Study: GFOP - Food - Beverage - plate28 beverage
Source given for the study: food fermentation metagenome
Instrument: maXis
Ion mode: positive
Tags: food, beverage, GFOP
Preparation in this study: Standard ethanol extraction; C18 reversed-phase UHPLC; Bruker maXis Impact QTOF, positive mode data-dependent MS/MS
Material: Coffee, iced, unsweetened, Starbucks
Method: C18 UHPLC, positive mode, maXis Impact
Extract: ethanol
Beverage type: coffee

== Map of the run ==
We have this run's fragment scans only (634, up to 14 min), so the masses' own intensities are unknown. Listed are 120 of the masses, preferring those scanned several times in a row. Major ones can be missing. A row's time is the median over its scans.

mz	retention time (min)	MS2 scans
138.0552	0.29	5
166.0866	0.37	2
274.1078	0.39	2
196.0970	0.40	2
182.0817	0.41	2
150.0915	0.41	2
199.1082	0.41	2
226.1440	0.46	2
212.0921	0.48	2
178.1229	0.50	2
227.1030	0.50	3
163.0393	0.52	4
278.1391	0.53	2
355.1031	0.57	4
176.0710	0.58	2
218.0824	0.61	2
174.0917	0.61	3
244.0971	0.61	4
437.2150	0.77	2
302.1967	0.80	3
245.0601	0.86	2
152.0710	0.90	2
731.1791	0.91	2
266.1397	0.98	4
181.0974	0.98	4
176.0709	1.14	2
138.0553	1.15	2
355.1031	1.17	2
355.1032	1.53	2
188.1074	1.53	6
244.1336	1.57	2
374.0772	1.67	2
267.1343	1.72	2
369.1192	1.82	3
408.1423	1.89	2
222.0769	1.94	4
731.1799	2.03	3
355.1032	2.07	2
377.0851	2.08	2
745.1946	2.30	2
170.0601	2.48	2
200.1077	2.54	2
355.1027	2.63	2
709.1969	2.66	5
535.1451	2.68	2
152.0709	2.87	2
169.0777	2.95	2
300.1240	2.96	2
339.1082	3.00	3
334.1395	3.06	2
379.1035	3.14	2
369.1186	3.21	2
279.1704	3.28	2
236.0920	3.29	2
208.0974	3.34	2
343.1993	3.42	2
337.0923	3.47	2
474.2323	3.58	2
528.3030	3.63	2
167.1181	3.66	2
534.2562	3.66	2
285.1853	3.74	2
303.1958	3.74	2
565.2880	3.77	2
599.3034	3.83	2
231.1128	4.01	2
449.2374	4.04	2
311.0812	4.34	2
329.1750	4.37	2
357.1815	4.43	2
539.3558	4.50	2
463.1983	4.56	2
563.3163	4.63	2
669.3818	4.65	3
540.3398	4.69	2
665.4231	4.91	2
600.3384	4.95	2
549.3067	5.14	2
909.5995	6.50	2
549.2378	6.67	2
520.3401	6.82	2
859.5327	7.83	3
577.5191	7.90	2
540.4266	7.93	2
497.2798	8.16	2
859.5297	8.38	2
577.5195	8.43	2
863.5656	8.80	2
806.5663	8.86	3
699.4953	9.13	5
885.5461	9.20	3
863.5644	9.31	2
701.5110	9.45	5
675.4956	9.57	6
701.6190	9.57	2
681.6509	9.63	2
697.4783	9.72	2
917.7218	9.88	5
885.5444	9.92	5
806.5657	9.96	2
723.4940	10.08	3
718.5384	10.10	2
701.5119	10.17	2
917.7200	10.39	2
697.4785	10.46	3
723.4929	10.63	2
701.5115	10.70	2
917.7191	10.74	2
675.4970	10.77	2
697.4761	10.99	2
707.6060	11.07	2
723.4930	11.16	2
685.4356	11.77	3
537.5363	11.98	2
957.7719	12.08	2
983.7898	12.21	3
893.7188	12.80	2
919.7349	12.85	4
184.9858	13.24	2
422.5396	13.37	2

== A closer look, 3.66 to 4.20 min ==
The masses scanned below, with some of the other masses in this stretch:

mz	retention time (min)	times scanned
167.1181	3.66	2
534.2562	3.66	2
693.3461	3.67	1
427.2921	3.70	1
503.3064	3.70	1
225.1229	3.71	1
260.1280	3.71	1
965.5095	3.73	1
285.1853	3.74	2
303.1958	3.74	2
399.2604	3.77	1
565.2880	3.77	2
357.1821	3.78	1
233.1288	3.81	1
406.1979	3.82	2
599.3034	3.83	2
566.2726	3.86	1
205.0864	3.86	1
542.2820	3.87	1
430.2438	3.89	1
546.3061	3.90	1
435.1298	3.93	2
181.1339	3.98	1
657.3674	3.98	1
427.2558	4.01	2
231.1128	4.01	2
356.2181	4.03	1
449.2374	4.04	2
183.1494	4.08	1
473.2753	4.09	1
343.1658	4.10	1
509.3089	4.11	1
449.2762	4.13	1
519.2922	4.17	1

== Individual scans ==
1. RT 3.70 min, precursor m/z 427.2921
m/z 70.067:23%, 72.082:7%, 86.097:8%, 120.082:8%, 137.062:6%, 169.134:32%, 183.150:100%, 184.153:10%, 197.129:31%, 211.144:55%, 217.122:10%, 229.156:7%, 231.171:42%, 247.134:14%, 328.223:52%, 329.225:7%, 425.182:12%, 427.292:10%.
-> C21H39N4O5+; most likely C21H38N4O5 as [M+H]+. No structure assigned.
Peak assignments: 427.292 C21H39N4O5+ (precursor); 328.223 C16H30N3O4+ (C5H9NO lost); 231.171 C11H23N2O3+; 217.122 C14H17O2+; 211.144 C11H19N2O2+; 197.129 C10H17N2O2+; 183.150 C10H19N2O+; 169.134 C9H17N2O+; 86.097 C5H12N+

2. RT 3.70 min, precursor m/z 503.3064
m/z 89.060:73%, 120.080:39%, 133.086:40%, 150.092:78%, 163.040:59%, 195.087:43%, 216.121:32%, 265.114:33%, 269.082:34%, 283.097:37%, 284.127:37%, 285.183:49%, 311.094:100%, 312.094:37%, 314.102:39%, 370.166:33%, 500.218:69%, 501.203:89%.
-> Small ions: 150.092 C9H12NO+, 133.086 C6H13O3+, 89.060 C4H9O2+.

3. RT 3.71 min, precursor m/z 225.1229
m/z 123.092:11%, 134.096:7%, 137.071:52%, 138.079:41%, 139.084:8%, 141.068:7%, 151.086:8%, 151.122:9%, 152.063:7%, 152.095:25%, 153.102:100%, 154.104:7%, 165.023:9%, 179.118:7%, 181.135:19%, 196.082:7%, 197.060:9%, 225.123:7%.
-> Best ion formula, uncertain: C11H17N2O3+. The call may need more than this one scan.
Peak assignments: 225.123 C11H17N2O3+ (precursor); 181.135 C10H17N2O+ (CO2 lost); 179.118 C10H15N2O+ (CH2O2 lost); 153.102 C8H13N2O+ (C3H4O2 lost); 152.095 C8H12N2O+•; 151.086 C8H11N2O+ (C3H6O2 lost); 138.079 C7H10N2O+•; 137.071 C7H9N2O+ (C4H8O2 lost); 134.096 C9H12N+ (C2H5NO3 lost); 123.092 C7H11N2+

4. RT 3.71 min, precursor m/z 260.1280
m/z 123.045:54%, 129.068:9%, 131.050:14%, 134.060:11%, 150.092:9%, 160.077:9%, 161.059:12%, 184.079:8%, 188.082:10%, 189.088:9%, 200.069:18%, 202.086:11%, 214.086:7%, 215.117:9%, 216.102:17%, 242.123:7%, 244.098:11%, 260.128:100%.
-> Best ion formula, uncertain: C15H18NO3+.

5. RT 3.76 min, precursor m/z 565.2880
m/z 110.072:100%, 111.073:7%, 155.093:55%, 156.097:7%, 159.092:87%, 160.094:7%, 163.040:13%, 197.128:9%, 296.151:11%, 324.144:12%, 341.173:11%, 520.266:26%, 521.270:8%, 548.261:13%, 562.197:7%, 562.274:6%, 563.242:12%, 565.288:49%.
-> C28H37N8O5+; most likely C28H36N8O5 as [M+H]+. No structure assigned.
Peak assignments: 565.288 C28H37N8O5+ (precursor); 548.261 C28H34N7O5+ (NH3 lost); 520.266 C27H34N7O4+ (CH3NO lost); 341.173 C17H21N6O2+; 197.128 C10H17N2O2+; 163.040 C9H7O3+; 159.092 C10H11N2+; 155.093 C6H11N4O+; 110.072 C5H8N3+
Possible structures for C28H36N8O5 [M+H]+ (probability): CC(C)CC(NC(=O)C1CCC(=O)N1)C(=O)NC(Cc1c[nH]c2ccccc12)C(=O)NC(Cc1cnc[nH]1)C(N)=O (in silico): 0.12; CCC(C)C(NC(=O)C1CCC(=O)N1)C(=O)NC(Cc1c[nH]c2ccccc12)C(=O)NC(Cc1cnc[nH]1)C(N)=O (in silico): 0.06; something else: 0.82

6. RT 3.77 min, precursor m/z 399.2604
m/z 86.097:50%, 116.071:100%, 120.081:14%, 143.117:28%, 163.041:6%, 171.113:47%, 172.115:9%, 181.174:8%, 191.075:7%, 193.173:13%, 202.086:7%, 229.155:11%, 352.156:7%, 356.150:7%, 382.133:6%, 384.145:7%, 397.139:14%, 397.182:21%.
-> The ion is C19H35N4O5+.
Peak assignments: 229.155 C11H21N2O3+; 202.086 C12H12NO2+; 171.113 C8H15N2O2+; 120.081 C8H10N+; 116.071 C5H10NO2+; 86.097 C5H12N+

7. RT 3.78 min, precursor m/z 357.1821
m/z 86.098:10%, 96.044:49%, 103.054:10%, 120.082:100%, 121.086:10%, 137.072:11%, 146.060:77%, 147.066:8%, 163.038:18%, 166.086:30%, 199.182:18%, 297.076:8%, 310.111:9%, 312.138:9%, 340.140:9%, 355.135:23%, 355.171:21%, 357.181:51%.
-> C20H25N2O4+; most likely C20H24N2O4 as [M+H]+. No structure assigned.
Peak assignments: 357.181 C20H25N2O4+ (precursor); 166.086 C9H12NO2+; 146.060 C9H8NO+; 137.072 C7H9N2O+; 120.082 C8H10N+; 103.054 C8H7+; 96.044 C5H6NO+

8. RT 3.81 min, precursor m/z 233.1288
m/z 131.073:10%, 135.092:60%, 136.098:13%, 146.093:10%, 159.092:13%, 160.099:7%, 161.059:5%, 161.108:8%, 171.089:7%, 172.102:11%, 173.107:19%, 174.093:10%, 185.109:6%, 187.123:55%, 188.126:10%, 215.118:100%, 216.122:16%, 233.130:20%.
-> C13H17N2O2+; most likely C13H16N2O2 as [M+H]+. No structure assigned.
Peak assignments: 233.130 C13H17N2O2+ (precursor); 215.118 C13H15N2O+ (H2O lost); 187.123 C12H15N2+ (CH2O2 lost); 173.107 C11H13N2+ (C2H4O2 lost); 161.108 C10H13N2+ (C3H4O2 lost); 159.092 C10H11N2+ (C3H6O2 lost); 135.092 C8H11N2+ (C5H6O2 lost); 131.073 C9H9N+•
Possible structures for C13H16N2O2 [M+H]+ (probability): Cc1nc(C)c(Cc2ccc(CO)o2)nc1C (in silico): 0.12; 1-(furan-2-yl)-2-(3,5,6-trimethylpyrazin-2-yl)ethanol, Cc1nc(C)c(CC(O)c2ccco2)nc1C: 0.04; something else: 0.84

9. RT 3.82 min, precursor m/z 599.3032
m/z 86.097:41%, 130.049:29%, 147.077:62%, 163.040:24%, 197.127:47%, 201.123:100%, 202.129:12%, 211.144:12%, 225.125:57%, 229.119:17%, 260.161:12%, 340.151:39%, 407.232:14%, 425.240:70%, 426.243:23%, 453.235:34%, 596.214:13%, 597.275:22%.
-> C26H43N6O10+; most likely C26H42N6O10 as [M+H]+. No structure assigned. Likely class: Polypeptides.
Peak assignments: 453.235 C21H33N4O7+; 340.151 C15H22N3O6+; 260.161 C11H22N3O4+; 211.144 C11H19N2O2+; 201.123 C9H17N2O3+; 197.127 C8H15N5O+•; 147.077 C5H11N2O3+; 130.049 C5H8NO3+; 86.097 C5H12N+

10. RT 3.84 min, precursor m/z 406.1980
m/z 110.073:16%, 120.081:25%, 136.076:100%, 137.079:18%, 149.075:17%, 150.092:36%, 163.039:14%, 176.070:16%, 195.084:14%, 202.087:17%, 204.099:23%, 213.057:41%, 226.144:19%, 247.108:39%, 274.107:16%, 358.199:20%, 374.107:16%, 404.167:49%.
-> Best ion formula, uncertain: C20H28N3O6+.
Peak assignments: 274.107 C15H16NO4+; 247.108 C13H15N2O3+; 226.144 C12H20NO3+; 202.087 C12H12NO2+; 176.070 C10H10NO2+; 163.039 C9H7O3+; 150.092 C9H12NO+; 136.076 C8H10NO+; 120.081 C8H10N+

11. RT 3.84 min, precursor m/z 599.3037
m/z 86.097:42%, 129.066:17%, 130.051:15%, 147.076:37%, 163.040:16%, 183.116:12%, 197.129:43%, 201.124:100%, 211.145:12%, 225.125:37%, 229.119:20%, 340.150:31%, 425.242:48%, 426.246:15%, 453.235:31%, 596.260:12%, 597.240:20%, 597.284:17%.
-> C26H43N6O10+; most likely C26H42N6O10 as [M+H]+. No structure assigned. Likely class: Polypeptides.
Peak assignments: 453.235 C21H33N4O7+; 340.150 C15H22N3O6+; 229.119 C10H17N2O4+; 225.125 C11H17N2O3+; 211.145 C11H19N2O2+; 201.124 C9H17N2O3+; 197.129 C10H17N2O2+; 129.066 C5H9N2O2+; 86.097 C5H12N+

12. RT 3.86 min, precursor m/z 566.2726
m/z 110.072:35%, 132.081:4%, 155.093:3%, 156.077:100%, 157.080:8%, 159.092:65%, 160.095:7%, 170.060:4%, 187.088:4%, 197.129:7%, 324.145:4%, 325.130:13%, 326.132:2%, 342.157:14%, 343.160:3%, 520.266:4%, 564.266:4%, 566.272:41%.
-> C28H36N7O6+; most likely C28H35N7O6 as [M+H]+. No structure assigned.
Peak assignments: 342.157 C17H20N5O3+; 325.130 C17H17N4O3+; 197.129 C10H17N2O2+; 170.060 C11H8NO+; 159.092 C10H11N2+; 156.077 C6H10N3O2+; 110.072 C5H8N3+
Possible structures for C28H35N7O6 [M+H]+ (probability): CCC(C)C(NC(=O)C1CCC(=O)N1)C(=O)NC(Cc1c[nH]c2ccccc12)C(=O)NC(Cc1cnc[nH]1)C(=O)O (in silico): 0.16; CC(C)CC(NC(=O)C1CCC(=O)N1)C(=O)NC(Cc1c[nH]c2ccccc12)C(=O)NC(Cc1cnc[nH]1)C(=O)O (in silico): 0.06; something else: 0.78

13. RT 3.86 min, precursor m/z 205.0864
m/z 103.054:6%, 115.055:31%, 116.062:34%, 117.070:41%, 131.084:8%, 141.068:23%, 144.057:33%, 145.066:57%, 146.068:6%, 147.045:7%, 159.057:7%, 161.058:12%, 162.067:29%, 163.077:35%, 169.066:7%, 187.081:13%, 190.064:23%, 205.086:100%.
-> Best ion formula, uncertain: C12H13O3+. The call may need more than this one scan.
Peak assignments: 205.086 C12H13O3+ (precursor); 190.064 C11H10O3+•; 169.066 C12H9O+ (2 H2O lost); 162.067 C10H10O2+•; 147.045 C9H7O2+ (C3H6O lost); 145.066 C10H9O+ (C2H4O2 lost); 144.057 C10H8O+•; 117.070 C9H9+ (C3H4O3 lost); 116.062 C9H8+•; 115.055 C9H7+ (C3H6O3 lost); 103.054 C8H7+

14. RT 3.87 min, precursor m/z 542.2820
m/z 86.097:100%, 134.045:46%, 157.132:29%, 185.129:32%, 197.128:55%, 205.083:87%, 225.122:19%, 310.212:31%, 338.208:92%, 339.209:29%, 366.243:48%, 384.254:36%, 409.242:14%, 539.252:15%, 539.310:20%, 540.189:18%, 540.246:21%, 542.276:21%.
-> C24H40N5O9+; most likely C24H39N5O9 as [M+H]+. No structure assigned.
Peak assignments: 384.254 C22H32N4O2+•; 366.243 C22H30N4O+•; 338.208 C17H28N3O4+; 310.212 C16H28N3O3+; 205.083 C7H13N2O5+; 197.128 C10H17N2O2+; 185.129 C9H17N2O2+; 134.045 C4H8NO4+; 86.097 C5H12N+

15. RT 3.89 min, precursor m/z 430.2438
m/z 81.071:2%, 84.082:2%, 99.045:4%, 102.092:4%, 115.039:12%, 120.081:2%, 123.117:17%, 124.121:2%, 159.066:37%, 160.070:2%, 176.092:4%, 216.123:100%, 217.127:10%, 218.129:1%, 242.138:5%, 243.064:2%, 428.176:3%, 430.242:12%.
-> [M+H]+ of C21H35NO8, probably COC(=O)CCC(=O)OCCN1C(C)(C)CC(OC(=O)CCC(=O)OC)CC1(C)C. Likely class: Carboxylic acids and derivatives.
Peak assignments: 430.242 C21H36NO8+ (precursor); 216.123 C10H18NO4+; 176.092 C7H14NO4+; 159.066 C7H11O4+; 123.117 C9H15+; 115.039 C5H7O3+; 99.045 C5H7O2+
Possible structures for C21H35NO8 [M+H]+ (probability): COC(=O)CCC(=O)OCCN1C(C)(C)CC(OC(=O)CCC(=O)OC)CC1(C)C: 0.78; something else: 0.22

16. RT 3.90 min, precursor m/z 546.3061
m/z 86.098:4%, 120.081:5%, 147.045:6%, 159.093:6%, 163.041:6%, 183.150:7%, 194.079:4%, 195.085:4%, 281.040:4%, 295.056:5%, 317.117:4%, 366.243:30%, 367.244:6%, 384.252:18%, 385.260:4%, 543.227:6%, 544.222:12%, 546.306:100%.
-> Precursor loses C6H10O5 to 384.252, C6H12O6 to 366.243. Small ions: 120.081 C8H10N+.

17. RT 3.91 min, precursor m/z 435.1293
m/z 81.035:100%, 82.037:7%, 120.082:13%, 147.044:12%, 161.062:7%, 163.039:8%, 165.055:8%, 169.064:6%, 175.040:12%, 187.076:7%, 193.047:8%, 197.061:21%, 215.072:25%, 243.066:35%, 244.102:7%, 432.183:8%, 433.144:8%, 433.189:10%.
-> Unknown.

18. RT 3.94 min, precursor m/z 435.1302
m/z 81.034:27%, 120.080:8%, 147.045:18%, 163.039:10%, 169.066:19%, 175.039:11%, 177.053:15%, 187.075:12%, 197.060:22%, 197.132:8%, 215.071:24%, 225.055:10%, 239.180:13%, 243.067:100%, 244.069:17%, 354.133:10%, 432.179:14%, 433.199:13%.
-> Best ion formula, uncertain: C21H23O10+.
Peak assignments: 243.067 C14H11O4+; 225.055 C14H9O3+; 215.071 C13H11O3+; 197.132 C15H17+; 197.060 C13H9O2+; 187.075 C12H11O2+; 175.039 C10H7O3+; 163.039 C9H7O3+; 147.045 C9H7O2+; 81.034 C5H5O+

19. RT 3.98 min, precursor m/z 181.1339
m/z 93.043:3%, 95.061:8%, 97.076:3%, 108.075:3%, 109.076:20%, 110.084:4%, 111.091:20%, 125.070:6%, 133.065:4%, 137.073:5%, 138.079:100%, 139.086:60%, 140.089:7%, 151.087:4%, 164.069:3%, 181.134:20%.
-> C10H17N2O+; most likely C10H16N2O as [M+H]+. No structure assigned. Likely class: Diazines.
Peak assignments: 181.134 C10H17N2O+ (precursor); 151.087 C8H11N2O+ (C2H6 lost); 139.086 C7H11N2O+ (C3H6 lost); 138.079 C7H10N2O+•; 111.091 C6H11N2+ (C4H6O lost); 109.076 C6H9N2+ (C4H8O lost); 95.061 C5H7N2+ (C5H10O lost)
Possible structures for C10H16N2O [M+H]+ (probability): 5,6-dimethyl-3-(2-methylpropyl)-1H-pyrazin-2-one, Cc1nc(CC(C)C)c(=O)[nH]c1C: 0.09; 1,6-dimethyl-3-(2-methylpropyl)pyrazin-2-one, Cc1cnc(CC(C)C)c(=O)n1C: 0.05; something else: 0.86

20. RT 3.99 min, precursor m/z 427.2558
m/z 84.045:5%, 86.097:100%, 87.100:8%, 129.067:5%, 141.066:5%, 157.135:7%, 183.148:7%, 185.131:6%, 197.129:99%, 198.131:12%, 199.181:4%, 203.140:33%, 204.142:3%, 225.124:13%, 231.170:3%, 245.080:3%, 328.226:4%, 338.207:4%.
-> C20H35N4O6+; most likely C20H34N4O6 as [M+H]+. No structure assigned.
Peak assignments: 225.124 C11H17N2O3+; 203.140 C9H19N2O3+; 199.181 C11H23N2O+; 197.129 C10H17N2O2+; 157.135 C8H17N2O+; 141.066 C6H9N2O2+; 129.067 C5H9N2O2+; 86.097 C5H12N+; 84.045 C4H6NO+
Possible structures for C20H34N4O6 [M+H]+ (probability): CC(C)CC(NC(=O)C(CC(C)C)NC(=O)C1CCC(=O)N1)C(=O)NC(C)C(=O)O (in silico): 0.07; CCC(C)C(NC(=O)C1CCC(=O)N1)C(=O)NC(C(=O)NC(C)C(=O)O)C(C)CC (in silico): 0.05; CCC(C)C(NC(=O)C1CCC(=O)N1)C(=O)NC(CC(C)C)C(=O)NC(C)C(=O)O (in silico): 0.03; something else: 0.85

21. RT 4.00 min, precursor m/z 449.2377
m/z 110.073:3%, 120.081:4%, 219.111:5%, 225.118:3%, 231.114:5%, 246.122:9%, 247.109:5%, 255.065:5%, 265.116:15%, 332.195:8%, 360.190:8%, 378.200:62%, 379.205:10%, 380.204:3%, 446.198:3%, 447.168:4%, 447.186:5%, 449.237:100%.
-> Appears at about the same time as scan 20, and together they fit one molecule, C20H34N4O6, as [M+H]+ there and [M+Na]+ here. The ion is then C20H34N4NaO6+.
Peak assignments: 449.237 C20H34N4NaO6+ (precursor); 378.200 C17H29N3NaO5+ (C3H5NO lost); 360.190 C17H27N3NaO4+ (C3H7NO2 lost); 332.195 C16H27N3NaO3+; 265.116 C11H18N2NaO4+; 247.109 C13H15N2O3+; 246.122 C11H17N3NaO2+; 231.114 C13H15N2O2+; 219.111 C10H16N2NaO2+; 120.081 C8H10N+

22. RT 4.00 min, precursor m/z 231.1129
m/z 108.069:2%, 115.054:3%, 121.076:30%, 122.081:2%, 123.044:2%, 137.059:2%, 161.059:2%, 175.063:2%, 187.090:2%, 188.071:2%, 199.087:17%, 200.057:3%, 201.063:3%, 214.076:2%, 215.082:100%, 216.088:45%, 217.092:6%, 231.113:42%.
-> C13H15N2O2+; most likely C13H14N2O2 as [M+H]+. No structure assigned.
Peak assignments: 231.113 C13H15N2O2+ (precursor); 215.082 C12H11N2O2+ (CH4 lost); 199.087 C12H11N2O+ (CH4O lost); 121.076 C7H9N2+
Possible structures for C13H14N2O2 [M+H]+ (probability): 2-methoxy-4-[(E)-2-(5-methyl-1H-pyrazol-3-yl)ethenyl]phenol, COc1cc(C=Cc2cc(C)[nH]n2)ccc1O: 0.08; 3-methoxy-4-[(E)-2-(5-methyl-1H-pyrazol-3-yl)ethenyl]phenol, COc1cc(O)ccc1C=Cc1cc(C)[nH]n1: 0.05; 2-methoxy-5-[2-(5-methyl-1H-pyrazol-3-yl)ethenyl]phenol, COc1ccc(C=Cc2cc(C)[nH]n2)cc1O: 0.04; something else: 0.83

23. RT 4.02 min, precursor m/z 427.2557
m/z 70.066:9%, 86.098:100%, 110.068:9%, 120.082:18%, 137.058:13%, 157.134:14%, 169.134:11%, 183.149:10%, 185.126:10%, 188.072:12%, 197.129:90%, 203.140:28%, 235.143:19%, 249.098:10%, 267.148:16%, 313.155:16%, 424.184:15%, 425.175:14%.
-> C20H35N4O6+; most likely C20H34N4O6 as [M+H]+. No structure assigned. A better scan would help confirm this.
Peak assignments: 313.155 C18H21N2O3+; 267.148 C14H21NO4+•; 203.140 C9H19N2O3+; 197.129 C10H17N2O2+; 183.149 C10H19N2O+; 169.134 C9H17N2O+; 157.134 C8H17N2O+; 137.058 C6H7N3O+•; 70.066 C4H8N+
Possible structures for C20H34N4O6 [M+H]+ (probability): CC(C)CC(NC(=O)C(CC(C)C)NC(=O)C1CCC(=O)N1)C(=O)NC(C)C(=O)O (in silico): 0.06; CCC(C)C(NC(=O)C1CCC(=O)N1)C(=O)NC(C(=O)NC(C)C(=O)O)C(C)CC (in silico): 0.04; something else: 0.90

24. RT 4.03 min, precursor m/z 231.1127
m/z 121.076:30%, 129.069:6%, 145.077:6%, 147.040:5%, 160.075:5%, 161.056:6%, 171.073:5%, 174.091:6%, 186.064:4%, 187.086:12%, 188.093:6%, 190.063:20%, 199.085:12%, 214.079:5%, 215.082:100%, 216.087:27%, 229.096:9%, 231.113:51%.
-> C13H15N2O2+; most likely C13H14N2O2 as [M+H]+. No structure assigned.
Peak assignments: 231.113 C13H15N2O2+ (precursor); 215.082 C12H11N2O2+ (CH4 lost); 187.086 C11H11N2O+ (C2H4O lost); 174.091 C11H12NO+ (C2H3NO lost); 160.075 C10H10NO+ (C3H5NO lost); 145.077 C9H9N2+ (C4H6O2 lost); 129.069 C10H9+; 121.076 C7H9N2+
Possible structures for C13H14N2O2 [M+H]+ (probability): 2-methoxy-4-[(E)-2-(5-methyl-1H-pyrazol-3-yl)ethenyl]phenol, COc1cc(C=Cc2cc(C)[nH]n2)ccc1O: 0.08; 3-methoxy-4-[(E)-2-(5-methyl-1H-pyrazol-3-yl)ethenyl]phenol, COc1cc(O)ccc1C=Cc1cc(C)[nH]n1: 0.05; 2-methoxy-5-[2-(5-methyl-1H-pyrazol-3-yl)ethenyl]phenol, COc1ccc(C=Cc2cc(C)[nH]n2)cc1O: 0.04; something else: 0.83

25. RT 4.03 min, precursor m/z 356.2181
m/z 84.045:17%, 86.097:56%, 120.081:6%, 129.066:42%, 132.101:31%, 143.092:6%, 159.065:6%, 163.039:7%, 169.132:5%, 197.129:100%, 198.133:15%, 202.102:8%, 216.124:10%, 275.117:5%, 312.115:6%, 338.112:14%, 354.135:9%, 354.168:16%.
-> C17H30N3O5+; most likely C17H29N3O5 as [M+H]+. No structure assigned. Likely class: Carboxylic acids and derivatives.
Peak assignments: 216.124 C10H18NO4+; 197.129 C10H17N2O2+; 163.039 C9H7O3+; 159.065 C7H11O4+; 129.066 C5H9N2O2+; 120.081 C8H10N+; 86.097 C5H12N+; 84.045 C4H6NO+

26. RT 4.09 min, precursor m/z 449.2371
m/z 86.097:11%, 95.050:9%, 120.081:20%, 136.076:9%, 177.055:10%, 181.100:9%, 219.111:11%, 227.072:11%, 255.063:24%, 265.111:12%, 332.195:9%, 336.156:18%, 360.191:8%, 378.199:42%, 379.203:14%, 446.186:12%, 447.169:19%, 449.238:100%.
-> Elutes with scan 20, and the two masses fit one molecule, C20H34N4O6, as [M+H]+ there and [M+Na]+ here. Without that clue: Small ions: 136.076 C8H10NO+, 120.081 C8H10N+, 95.050 C6H7O+.

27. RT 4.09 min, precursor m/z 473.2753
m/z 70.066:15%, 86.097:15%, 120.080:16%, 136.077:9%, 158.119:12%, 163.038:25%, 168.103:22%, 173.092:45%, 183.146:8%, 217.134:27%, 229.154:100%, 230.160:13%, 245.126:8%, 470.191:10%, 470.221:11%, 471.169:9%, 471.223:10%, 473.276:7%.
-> Small ions: 173.092 C7H13N2O3+, 86.097 C5H12N+.

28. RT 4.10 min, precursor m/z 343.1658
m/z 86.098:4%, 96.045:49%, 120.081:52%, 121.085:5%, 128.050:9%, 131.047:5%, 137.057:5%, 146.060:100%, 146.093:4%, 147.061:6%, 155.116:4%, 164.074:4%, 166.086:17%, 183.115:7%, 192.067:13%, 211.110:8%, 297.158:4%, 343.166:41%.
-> C19H23N2O4+; most likely C19H22N2O4 as [M+H]+. No structure assigned.
Peak assignments: 343.166 C19H23N2O4+ (precursor); 166.086 C9H12NO2+; 146.060 C9H8NO+; 128.050 C9H6N+; 120.081 C8H10N+; 96.045 C5H6NO+

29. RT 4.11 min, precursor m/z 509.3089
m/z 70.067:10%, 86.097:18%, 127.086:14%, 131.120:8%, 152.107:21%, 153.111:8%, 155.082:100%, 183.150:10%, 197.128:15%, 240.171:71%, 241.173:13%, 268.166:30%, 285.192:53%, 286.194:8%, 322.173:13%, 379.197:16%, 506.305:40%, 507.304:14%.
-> Small ions: 155.082 C7H11N2O2+, 152.107 C9H14NO+, 86.097 C5H12N+.

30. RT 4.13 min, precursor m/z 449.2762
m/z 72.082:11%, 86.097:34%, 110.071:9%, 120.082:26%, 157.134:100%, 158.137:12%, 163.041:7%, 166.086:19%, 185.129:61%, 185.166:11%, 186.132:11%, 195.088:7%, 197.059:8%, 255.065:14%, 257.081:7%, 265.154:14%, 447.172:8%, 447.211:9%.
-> C23H37N4O5+; most likely C23H36N4O5 as [M+H]+. No structure assigned. Likely class: Polypeptides.
Peak assignments: 265.154 C14H21N2O3+; 197.059 C13H9O2+; 195.088 C8H11N4O2+; 185.166 C10H21N2O+; 185.129 C9H17N2O2+; 166.086 C9H12NO2+; 157.134 C8H17N2O+; 120.082 C8H10N+; 110.071 C5H8N3+; 86.097 C5H12N+; 72.082 C4H10N+

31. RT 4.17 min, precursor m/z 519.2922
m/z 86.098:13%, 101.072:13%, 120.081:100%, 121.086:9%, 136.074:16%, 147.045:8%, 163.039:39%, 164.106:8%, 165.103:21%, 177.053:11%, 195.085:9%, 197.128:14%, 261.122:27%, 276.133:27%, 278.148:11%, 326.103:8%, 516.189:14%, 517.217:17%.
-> Small ions: 165.103 C9H13N2O+, 120.081 C8H10N+, 101.072 C4H9N2O+.

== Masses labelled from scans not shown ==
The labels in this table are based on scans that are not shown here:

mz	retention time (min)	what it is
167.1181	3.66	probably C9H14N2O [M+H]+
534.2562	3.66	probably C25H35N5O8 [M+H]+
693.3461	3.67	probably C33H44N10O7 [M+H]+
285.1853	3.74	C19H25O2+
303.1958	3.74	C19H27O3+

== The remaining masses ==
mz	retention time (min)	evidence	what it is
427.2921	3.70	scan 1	probably C21H38N4O5 [M+H]+
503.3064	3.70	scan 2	unknown
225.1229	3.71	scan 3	tentatively C11H17N2O3+
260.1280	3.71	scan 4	tentatively C15H18NO3+
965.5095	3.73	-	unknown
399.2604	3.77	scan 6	C19H35N4O5+
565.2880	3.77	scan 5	probably C28H36N8O5 [M+H]+
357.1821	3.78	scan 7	probably C20H24N2O4 [M+H]+
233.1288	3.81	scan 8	probably C13H16N2O2 [M+H]+
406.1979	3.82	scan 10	tentatively C20H28N3O6+
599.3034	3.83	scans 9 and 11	probably C26H42N6O10 [M+H]+
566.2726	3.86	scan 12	probably C28H35N7O6 [M+H]+
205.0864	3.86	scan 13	tentatively C12H13O3+
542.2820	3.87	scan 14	probably C24H39N5O9 [M+H]+
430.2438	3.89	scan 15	likely COC(=O)CCC(=O)OCCN1C(C)(C)CC(OC(=O)CCC(=O)OC)CC1(C)C, C21H35NO8 [M+H]+, usually a lab contaminant
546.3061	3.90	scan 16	unknown
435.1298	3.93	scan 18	tentatively C21H23O10+
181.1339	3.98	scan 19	probably C10H16N2O [M+H]+
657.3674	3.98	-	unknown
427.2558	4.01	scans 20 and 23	probably C20H34N4O6 [M+H]+
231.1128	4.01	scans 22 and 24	probably C13H14N2O2 [M+H]+
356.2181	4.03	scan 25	probably C17H29N3O5 [M+H]+
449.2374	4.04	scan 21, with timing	probably [M+Na]+ of the molecule that gives 427.2558 (C20H34N4O6)
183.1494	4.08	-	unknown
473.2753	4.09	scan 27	unknown
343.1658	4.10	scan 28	probably C19H22N2O4 [M+H]+
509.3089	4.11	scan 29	unknown
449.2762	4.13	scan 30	probably C23H36N4O5 [M+H]+
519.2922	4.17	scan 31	unknown

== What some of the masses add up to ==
- At 4.01 min, 2 masses probably come from one molecule, C20H34N4O6: 427.2558 [M+H]+ and 449.2374 [M+Na]+.